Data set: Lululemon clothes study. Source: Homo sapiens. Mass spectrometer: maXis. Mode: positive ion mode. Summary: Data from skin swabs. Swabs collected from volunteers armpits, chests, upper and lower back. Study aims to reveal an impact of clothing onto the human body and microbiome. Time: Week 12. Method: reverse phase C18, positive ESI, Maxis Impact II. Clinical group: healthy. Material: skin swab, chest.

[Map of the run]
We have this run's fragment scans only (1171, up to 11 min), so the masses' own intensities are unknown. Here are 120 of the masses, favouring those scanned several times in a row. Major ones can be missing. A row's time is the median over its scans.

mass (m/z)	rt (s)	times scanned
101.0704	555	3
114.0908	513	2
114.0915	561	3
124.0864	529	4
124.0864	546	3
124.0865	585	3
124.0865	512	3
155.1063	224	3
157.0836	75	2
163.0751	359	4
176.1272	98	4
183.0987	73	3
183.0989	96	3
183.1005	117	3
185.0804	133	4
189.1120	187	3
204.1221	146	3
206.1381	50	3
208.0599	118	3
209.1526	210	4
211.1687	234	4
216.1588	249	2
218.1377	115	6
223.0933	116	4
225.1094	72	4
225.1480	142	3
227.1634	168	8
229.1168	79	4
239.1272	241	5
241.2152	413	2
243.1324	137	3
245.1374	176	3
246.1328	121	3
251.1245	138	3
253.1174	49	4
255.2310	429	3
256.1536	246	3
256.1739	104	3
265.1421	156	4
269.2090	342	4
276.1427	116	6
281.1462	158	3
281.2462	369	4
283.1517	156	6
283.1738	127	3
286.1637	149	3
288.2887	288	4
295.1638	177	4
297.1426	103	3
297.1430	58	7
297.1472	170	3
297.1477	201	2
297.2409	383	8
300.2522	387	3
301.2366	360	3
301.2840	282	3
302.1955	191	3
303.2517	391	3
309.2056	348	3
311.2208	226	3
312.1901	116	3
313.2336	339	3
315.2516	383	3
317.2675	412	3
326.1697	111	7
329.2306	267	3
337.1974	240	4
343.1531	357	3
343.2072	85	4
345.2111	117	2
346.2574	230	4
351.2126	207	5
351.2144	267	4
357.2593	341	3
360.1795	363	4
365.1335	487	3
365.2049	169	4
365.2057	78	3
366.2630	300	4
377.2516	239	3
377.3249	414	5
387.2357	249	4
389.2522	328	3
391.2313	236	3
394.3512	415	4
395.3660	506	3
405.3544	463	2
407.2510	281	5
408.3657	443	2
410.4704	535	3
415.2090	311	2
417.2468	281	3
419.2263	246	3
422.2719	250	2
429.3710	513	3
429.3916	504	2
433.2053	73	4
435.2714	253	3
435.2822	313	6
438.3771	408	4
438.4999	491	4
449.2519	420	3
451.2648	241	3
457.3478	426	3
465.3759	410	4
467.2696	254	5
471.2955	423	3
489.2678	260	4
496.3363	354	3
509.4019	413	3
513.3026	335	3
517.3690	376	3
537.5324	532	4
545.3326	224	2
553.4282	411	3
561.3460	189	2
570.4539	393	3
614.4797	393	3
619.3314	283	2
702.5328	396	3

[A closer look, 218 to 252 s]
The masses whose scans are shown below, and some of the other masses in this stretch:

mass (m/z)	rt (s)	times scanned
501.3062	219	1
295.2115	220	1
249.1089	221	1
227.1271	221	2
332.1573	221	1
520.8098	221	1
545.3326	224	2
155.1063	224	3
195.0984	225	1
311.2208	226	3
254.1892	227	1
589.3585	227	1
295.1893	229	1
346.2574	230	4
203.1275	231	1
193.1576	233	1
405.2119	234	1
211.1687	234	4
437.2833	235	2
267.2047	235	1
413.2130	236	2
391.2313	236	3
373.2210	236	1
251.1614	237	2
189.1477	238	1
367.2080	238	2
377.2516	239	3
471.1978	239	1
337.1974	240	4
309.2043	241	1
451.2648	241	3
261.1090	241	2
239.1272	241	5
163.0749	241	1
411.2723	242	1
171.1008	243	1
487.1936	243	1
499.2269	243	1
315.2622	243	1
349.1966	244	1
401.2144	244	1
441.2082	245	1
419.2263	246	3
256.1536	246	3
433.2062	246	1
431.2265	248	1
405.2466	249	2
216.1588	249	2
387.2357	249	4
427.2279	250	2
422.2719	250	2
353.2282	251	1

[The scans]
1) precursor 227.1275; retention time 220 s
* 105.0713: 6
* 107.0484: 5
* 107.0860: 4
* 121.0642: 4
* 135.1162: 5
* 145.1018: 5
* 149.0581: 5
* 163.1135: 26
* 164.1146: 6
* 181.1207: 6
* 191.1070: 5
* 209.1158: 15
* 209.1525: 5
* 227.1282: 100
Likely formula C12H18O4 ([M+H]+, ion C12H19O4+).
Peaks: 227.1282: C12H19O4+ precursor; 209.1158: C12H17O3+ (loss of H2O); 191.1070: C12H15O2+ (loss of 2 H2O); 181.1207: C11H17O2+ (loss of CH2O2); 163.1135: C11H15O+ (loss of CH2O2 + H2O); 149.0581: C9H9O2+; 145.1018: C11H13+; 135.1162: C10H15+ (loss of C2H4O4); 121.0642: C8H9O+ (loss of C4H10O3); 107.0860: C8H11+ (loss of C4H8O4); 107.0484: C7H7O+ (loss of C5H12O3); 105.0713: C8H9+ (loss of C4H10O4)
Candidates for C12H18O4 [M+H]+, with the chance of each: Senkyunolide N, CCCCC1OC(=O)C2=C1CCC(O)C2O 0.15; Cladospolide D, CC1CCCCCC(O)C(=O)C=CC(=O)O1 0.04; something else 0.81

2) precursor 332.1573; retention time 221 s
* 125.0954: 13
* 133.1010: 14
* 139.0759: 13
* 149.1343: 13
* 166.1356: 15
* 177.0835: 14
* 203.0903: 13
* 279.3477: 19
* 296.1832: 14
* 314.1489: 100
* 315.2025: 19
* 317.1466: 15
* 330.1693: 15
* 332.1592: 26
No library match. No confident formula. Mass differences fit H2O to 314.1489, HCl to 296.1832. By mass alone: 149.1343 C11H17+.

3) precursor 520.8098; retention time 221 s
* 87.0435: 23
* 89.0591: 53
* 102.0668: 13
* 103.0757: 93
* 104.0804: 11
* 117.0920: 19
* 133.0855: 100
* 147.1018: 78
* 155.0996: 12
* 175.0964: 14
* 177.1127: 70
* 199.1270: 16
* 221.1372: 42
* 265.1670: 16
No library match. No confident formula. By mass alone: 89.0591 C4H9O2+, 87.0435 C4H7O2+. Often a marker: 89.0591 (polyethylene glycol unit); isomers are possible.

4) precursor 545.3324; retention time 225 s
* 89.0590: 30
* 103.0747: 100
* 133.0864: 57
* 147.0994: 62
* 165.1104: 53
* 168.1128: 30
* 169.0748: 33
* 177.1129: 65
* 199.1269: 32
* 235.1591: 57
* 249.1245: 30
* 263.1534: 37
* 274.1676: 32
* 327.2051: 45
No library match. No confident formula. By mass alone: 89.0590 C4H9O2+. Often a marker: 89.0590 (polyethylene glycol unit); isomers are possible.

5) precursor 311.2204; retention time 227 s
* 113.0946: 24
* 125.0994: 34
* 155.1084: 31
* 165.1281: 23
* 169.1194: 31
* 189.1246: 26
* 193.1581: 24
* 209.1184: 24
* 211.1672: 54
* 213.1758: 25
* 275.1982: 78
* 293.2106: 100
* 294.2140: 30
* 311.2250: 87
Best ion formula, uncertain: C18H31O4+.
Peaks: 311.2250: C18H31O4+ precursor; 293.2106: C18H29O3+ (loss of H2O); 275.1982: C18H27O2+ (loss of 2 H2O); 211.1672: C13H23O2+ (loss of C5H8O2); 209.1184: C12H17O3+ (loss of C6H14O); 193.1581: C13H21O+ (loss of C5H10O3); 165.1281: C11H17O+ (loss of C7H14O3); 155.1084: C9H15O2+ (loss of C9H16O2); 113.0946: C7H13O+ (loss of C11H18O3)

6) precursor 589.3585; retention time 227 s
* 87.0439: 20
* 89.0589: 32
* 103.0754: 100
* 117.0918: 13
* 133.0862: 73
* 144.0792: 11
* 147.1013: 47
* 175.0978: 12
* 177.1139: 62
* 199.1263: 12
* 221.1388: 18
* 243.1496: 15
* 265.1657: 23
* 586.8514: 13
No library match. No confident formula. By mass alone: 89.0589 C4H9O2+, 87.0439 C4H7O2+. Often a marker: 89.0589 (polyethylene glycol unit); isomers are possible.

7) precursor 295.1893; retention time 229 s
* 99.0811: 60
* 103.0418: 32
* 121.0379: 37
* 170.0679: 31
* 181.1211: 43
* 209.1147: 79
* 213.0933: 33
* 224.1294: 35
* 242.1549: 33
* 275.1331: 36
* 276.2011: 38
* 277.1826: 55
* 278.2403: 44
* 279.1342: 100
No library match. No confident formula.

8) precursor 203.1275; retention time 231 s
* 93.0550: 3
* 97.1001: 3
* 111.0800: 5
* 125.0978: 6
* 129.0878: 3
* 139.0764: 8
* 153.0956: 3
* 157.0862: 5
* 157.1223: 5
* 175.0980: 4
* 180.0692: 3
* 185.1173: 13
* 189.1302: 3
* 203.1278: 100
Likely formula C10H18O4 ([M+H]+, ion C10H19O4+).
Peaks: 203.1278: C10H19O4+ precursor; 185.1173: C10H17O3+ (loss of H2O); 175.0980: C8H15O4+ (loss of C2H4); 157.1223: C9H17O2+ (loss of CH2O2); 157.0862: C8H13O3+ (loss of C2H6O); 139.0764: C8H11O2+; 125.0978: C8H13O+ (loss of C2H6O3); 111.0800: C7H11O+ (loss of C3H8O3); 97.1001: C7H13+ (loss of C3H6O4); 93.0550: C3H9O3+ (loss of C7H10O)

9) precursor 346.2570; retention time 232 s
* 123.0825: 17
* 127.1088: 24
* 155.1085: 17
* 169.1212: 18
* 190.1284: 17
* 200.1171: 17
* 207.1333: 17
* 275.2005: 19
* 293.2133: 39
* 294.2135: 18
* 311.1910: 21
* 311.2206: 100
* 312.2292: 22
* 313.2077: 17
Best ion formula, uncertain: C18H36NO5+. A better scan would help confirm this. Some main peaks are unassigned, so the spectrum may be mixed.

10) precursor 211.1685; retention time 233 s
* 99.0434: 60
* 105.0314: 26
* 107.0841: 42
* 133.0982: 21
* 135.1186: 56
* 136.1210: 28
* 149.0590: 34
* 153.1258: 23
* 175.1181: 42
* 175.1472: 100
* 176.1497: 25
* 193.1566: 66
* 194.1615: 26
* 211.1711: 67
Ion formula C13H23O2+; adduct and structure open.

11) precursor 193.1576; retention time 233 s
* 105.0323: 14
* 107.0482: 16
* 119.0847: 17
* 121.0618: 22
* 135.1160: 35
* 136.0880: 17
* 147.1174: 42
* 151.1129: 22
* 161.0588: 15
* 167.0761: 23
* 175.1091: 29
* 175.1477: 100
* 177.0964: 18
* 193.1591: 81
Best ion formula, uncertain: C13H21O+.
Peaks: 193.1591: C13H21O+ precursor; 175.1477: C13H19+ (loss of H2O); 151.1129: C10H15O+ (loss of C3H6); 147.1174: C11H15+ (loss of C2H6O); 135.1160: C10H15+ (loss of C3H6O); 119.0847: C9H11+ (loss of C4H10O); 107.0482: C7H7O+ (loss of C6H14)

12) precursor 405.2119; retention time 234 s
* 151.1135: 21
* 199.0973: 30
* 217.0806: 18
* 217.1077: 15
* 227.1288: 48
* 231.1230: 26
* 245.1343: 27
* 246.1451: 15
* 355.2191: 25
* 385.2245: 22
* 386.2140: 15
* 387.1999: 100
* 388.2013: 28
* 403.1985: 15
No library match. Formula candidates: C20H29N4O5+ 0.17. Mass differences fit H2O to 387.1999. By mass alone: 151.1135 C10H15O+.

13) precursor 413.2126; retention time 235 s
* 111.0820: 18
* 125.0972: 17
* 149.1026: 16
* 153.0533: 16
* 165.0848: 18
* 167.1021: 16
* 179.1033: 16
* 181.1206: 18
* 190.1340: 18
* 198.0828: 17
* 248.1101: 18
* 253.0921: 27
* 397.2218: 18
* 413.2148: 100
Ion formula C19H34NaO8+; adduct and structure open. Another ion of the same compound would help confirm this.

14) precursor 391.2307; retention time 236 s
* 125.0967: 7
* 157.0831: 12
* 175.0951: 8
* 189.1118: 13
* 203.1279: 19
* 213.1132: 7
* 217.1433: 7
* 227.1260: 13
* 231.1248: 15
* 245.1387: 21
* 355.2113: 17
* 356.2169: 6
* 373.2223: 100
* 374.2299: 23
Best ion formula, uncertain: C19H35O8+.
Peaks: 373.2223: C19H33O7+ (loss of H2O); 355.2113: C19H31O6+ (loss of 2 H2O); 245.1387: C12H21O5+ (loss of C7H14O3); 231.1248: C11H19O5+ (loss of C8H16O3); 227.1260: C12H19O4+ (loss of C7H16O4); 217.1433: C11H21O4+ (loss of C8H14O4); 213.1132: C11H17O4+ (loss of C8H18O4); 203.1279: C10H19O4+ (loss of C9H16O4); 189.1118: C9H17O4+; 175.0951: C8H15O4+; 125.0967: C8H13O+

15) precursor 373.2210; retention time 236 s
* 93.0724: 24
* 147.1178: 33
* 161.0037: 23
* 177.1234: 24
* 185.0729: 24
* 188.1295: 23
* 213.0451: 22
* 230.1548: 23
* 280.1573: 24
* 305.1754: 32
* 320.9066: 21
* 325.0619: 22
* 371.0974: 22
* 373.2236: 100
Ion formula C19H33O7+; adduct and structure open. Another ion of the same compound would help confirm this. Some main peaks are unassigned, so the spectrum may be mixed.

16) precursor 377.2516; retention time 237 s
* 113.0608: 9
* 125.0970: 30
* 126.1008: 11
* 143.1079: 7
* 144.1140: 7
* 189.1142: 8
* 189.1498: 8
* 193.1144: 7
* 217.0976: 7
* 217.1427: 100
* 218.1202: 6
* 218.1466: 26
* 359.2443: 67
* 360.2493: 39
Best ion formula, uncertain: C19H37O7+.
Peaks: 359.2443: C19H35O6+ (loss of H2O); 217.1427: C11H21O4+ (loss of C8H16O3); 189.1498: C10H21O3+ (loss of C9H16O4); 189.1142: C9H17O4+ (loss of C10H20O3); 143.1079: C8H15O2+; 125.0970: C8H13O+; 113.0608: C6H9O2+

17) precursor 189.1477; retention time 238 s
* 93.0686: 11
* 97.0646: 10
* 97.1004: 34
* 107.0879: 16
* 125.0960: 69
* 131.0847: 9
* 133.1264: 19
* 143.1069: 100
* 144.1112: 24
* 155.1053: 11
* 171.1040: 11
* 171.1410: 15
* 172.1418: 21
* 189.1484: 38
Likely formula C10H20O3 ([M+H]+, ion C10H21O3+).
Peaks: 189.1484: C10H21O3+ precursor; 155.1053: C9H15O2+; 143.1069: C8H15O2+ (loss of C2H6O); 125.0960: C8H13O+; 97.1004: C7H13+ (loss of C3H8O3); 97.0646: C6H9O+; 93.0686: C7H9+
Candidates for C10H20O3 [M+H]+, with the chance of each: ethyl 8-hydroxyoctanoate, CCOC(=O)CCCCCCCO 0.44; r-ethyl-3-hydroxyoctanoate, CCCCCC(O)CC(=O)OCC 0.03; something else 0.53

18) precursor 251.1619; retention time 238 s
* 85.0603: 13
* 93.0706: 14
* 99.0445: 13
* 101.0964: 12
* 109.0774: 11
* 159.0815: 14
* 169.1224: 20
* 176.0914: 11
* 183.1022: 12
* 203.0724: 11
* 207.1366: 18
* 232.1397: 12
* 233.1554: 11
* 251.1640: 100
Ion formula C15H23O3+; adduct and structure open. A better scan would help confirm this.

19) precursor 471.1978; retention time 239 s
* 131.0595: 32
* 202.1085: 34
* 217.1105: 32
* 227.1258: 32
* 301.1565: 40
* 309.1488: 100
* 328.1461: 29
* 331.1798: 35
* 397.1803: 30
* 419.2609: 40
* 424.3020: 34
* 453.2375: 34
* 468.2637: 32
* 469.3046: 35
Best ion formula, uncertain: C26H31O8+. A better scan would help confirm this.

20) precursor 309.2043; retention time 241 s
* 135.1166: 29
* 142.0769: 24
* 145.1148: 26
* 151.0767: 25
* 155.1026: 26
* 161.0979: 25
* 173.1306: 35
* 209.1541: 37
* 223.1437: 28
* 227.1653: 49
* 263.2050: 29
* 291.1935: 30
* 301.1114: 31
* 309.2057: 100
Best ion formula, uncertain: C18H29O4+.
Peaks: 309.2057: C18H29O4+ precursor; 291.1935: C18H27O3+ (loss of H2O); 227.1653: C13H23O3+ (loss of C5H6O); 209.1541: C13H21O2+ (loss of C5H8O2); 173.1306: C13H17+ (loss of C5H12O4); 161.0979: C11H13O+ (loss of C7H16O3); 151.0767: C9H11O2+ (loss of C9H18O2); 135.1166: C10H15+ (loss of C8H14O4)

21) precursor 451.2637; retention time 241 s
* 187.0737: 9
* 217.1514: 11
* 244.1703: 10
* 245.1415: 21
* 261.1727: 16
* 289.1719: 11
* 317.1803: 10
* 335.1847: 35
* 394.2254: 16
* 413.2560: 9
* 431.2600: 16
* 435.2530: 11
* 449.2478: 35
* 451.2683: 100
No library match. No confident formula. Mass differences fit HF to 431.2600.

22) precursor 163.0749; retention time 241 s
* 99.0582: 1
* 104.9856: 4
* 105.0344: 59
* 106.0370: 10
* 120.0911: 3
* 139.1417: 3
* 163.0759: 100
Ion formula C10H11O2+; adduct and structure open. A better scan would help confirm this.
Peaks: 163.0759: C10H11O2+ precursor; 105.0344: C7H5O+ (loss of C3H6O)
Candidates for C10H10O2 [M+H]+, with the chance of each: Benzoylacetone, CC(=O)CC(=O)c1ccccc1 0.37; Allyl benzoate, C=CCOC(=O)c1ccccc1 0.16; something else 0.47

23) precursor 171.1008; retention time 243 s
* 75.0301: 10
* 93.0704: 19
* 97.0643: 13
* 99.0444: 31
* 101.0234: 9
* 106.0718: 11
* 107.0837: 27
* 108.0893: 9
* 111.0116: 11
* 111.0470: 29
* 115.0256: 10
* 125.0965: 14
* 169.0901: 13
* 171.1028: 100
Best ion formula, uncertain: C9H15O3+.

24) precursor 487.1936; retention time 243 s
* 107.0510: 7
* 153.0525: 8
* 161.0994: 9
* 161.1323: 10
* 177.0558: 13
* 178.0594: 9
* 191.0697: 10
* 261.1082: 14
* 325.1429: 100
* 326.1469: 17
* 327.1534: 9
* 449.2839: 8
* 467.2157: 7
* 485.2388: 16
Best ion formula, uncertain: C24H32NaO9+.
Peaks: 327.1534: C18H24NaO4+ (loss of C6H8O5); 261.1082: C13H18NaO4+; 177.0558: C10H9O3+; 161.1323: C12H17+; 153.0525: C6H10NaO3+; 107.0510: C7H7O+

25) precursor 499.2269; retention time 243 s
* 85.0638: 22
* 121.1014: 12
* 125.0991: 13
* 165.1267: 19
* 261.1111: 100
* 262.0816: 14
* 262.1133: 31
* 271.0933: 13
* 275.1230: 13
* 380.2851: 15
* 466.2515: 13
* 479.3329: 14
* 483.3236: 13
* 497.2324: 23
Likely formula C13H18O4 ([2M+Na]+, ion C26H36NaO8+). Another ion of the same compound would help confirm this.
Peaks: 275.1230: C14H20NaO4+; 271.0933: C14H16NaO4+; 121.1014: C9H13+; 85.0638: C5H9O+

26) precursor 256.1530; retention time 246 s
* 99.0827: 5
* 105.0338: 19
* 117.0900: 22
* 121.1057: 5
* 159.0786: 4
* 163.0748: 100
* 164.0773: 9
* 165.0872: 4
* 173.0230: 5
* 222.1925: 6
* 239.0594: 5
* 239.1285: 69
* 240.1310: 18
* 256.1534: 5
Elutes with scan 25, and the two masses fit one molecule, C13H18O4, as [2M+Na]+ there and [M+NH4]+ here. The ion is then C13H22NO4+.
Peaks: 256.1534: C13H22NO4+ precursor; 239.1285: C13H19O4+ (loss of NH3); 163.0748: C10H11O2+; 117.0900: C6H13O2+ (loss of C7H9NO2); 105.0338: C7H5O+

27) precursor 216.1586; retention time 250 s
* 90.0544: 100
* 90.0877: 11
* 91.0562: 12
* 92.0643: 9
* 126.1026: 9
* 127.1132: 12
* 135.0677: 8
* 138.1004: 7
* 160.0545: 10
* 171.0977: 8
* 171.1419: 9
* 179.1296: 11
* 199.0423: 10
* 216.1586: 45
Likely formula C11H21NO3 ([M+H]+, ion C11H22NO3+).
Peaks: 216.1586: C11H22NO3+ precursor; 127.1132: C8H15O+ (loss of C3H7NO2); 90.0544: C3H8NO2+ (loss of C8H14O)

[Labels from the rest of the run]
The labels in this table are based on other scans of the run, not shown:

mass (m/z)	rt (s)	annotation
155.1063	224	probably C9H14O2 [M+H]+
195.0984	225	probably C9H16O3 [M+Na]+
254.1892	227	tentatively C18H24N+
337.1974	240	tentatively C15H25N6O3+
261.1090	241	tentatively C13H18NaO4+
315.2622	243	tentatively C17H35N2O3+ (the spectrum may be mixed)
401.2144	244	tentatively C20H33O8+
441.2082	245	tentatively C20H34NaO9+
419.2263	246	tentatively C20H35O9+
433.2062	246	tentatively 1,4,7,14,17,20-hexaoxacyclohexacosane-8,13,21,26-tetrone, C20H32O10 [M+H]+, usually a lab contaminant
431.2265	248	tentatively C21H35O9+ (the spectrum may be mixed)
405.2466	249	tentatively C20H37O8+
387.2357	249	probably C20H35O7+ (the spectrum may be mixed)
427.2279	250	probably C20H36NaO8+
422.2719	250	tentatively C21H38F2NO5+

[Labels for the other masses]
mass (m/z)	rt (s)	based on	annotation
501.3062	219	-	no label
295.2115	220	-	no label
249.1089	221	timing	probably [M+Na]+ of the molecule that gives 227.1271 (C12H18O4)
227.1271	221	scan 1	probably C12H18O4 [M+H]+
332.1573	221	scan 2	no label
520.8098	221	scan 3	no label
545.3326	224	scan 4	no label
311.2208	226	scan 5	tentatively C18H31O4+
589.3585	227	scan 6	no label
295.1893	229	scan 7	no label
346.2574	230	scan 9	tentatively C18H36NO5+ (the spectrum may be mixed)
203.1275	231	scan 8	probably C10H18O4 [M+H]+
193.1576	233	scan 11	tentatively C13H21O+
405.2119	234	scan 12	no label
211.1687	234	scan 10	probably C13H23O2+
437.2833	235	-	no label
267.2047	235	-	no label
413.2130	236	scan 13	probably C19H34NaO8+
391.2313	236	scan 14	tentatively C19H35O8+
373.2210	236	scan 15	probably C19H33O7+ (the spectrum may be mixed)
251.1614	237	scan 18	probably C15H23O3+
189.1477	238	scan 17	probably C10H20O3 [M+H]+
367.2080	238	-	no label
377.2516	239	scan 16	tentatively C19H37O7+
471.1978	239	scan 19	tentatively C26H31O8+
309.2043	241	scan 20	tentatively C18H29O4+
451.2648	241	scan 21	no label
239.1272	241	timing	probably [M+H]+ of the molecule that gives 256.1536 (C13H18O4)
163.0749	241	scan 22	probably C10H11O2+
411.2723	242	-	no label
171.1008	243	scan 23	tentatively C9H15O3+
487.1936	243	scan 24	tentatively C24H32NaO9+
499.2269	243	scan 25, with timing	probably [2M+Na]+ of the molecule that gives 256.1536 (C13H18O4)
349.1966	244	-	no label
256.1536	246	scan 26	probably C13H18O4 [M+NH4]+
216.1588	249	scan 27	probably C11H21NO3 [M+H]+
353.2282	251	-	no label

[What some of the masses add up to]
- At 221 s, 2 masses probably come from one molecule, C12H18O4: 227.1271 [M+H]+ and 249.1089 [M+Na]+.
- At 246 s, 3 masses probably come from one molecule, C13H18O4: 256.1536 [M+NH4]+, 239.1272 [M+H]+ and 499.2269 [2M+Na]+.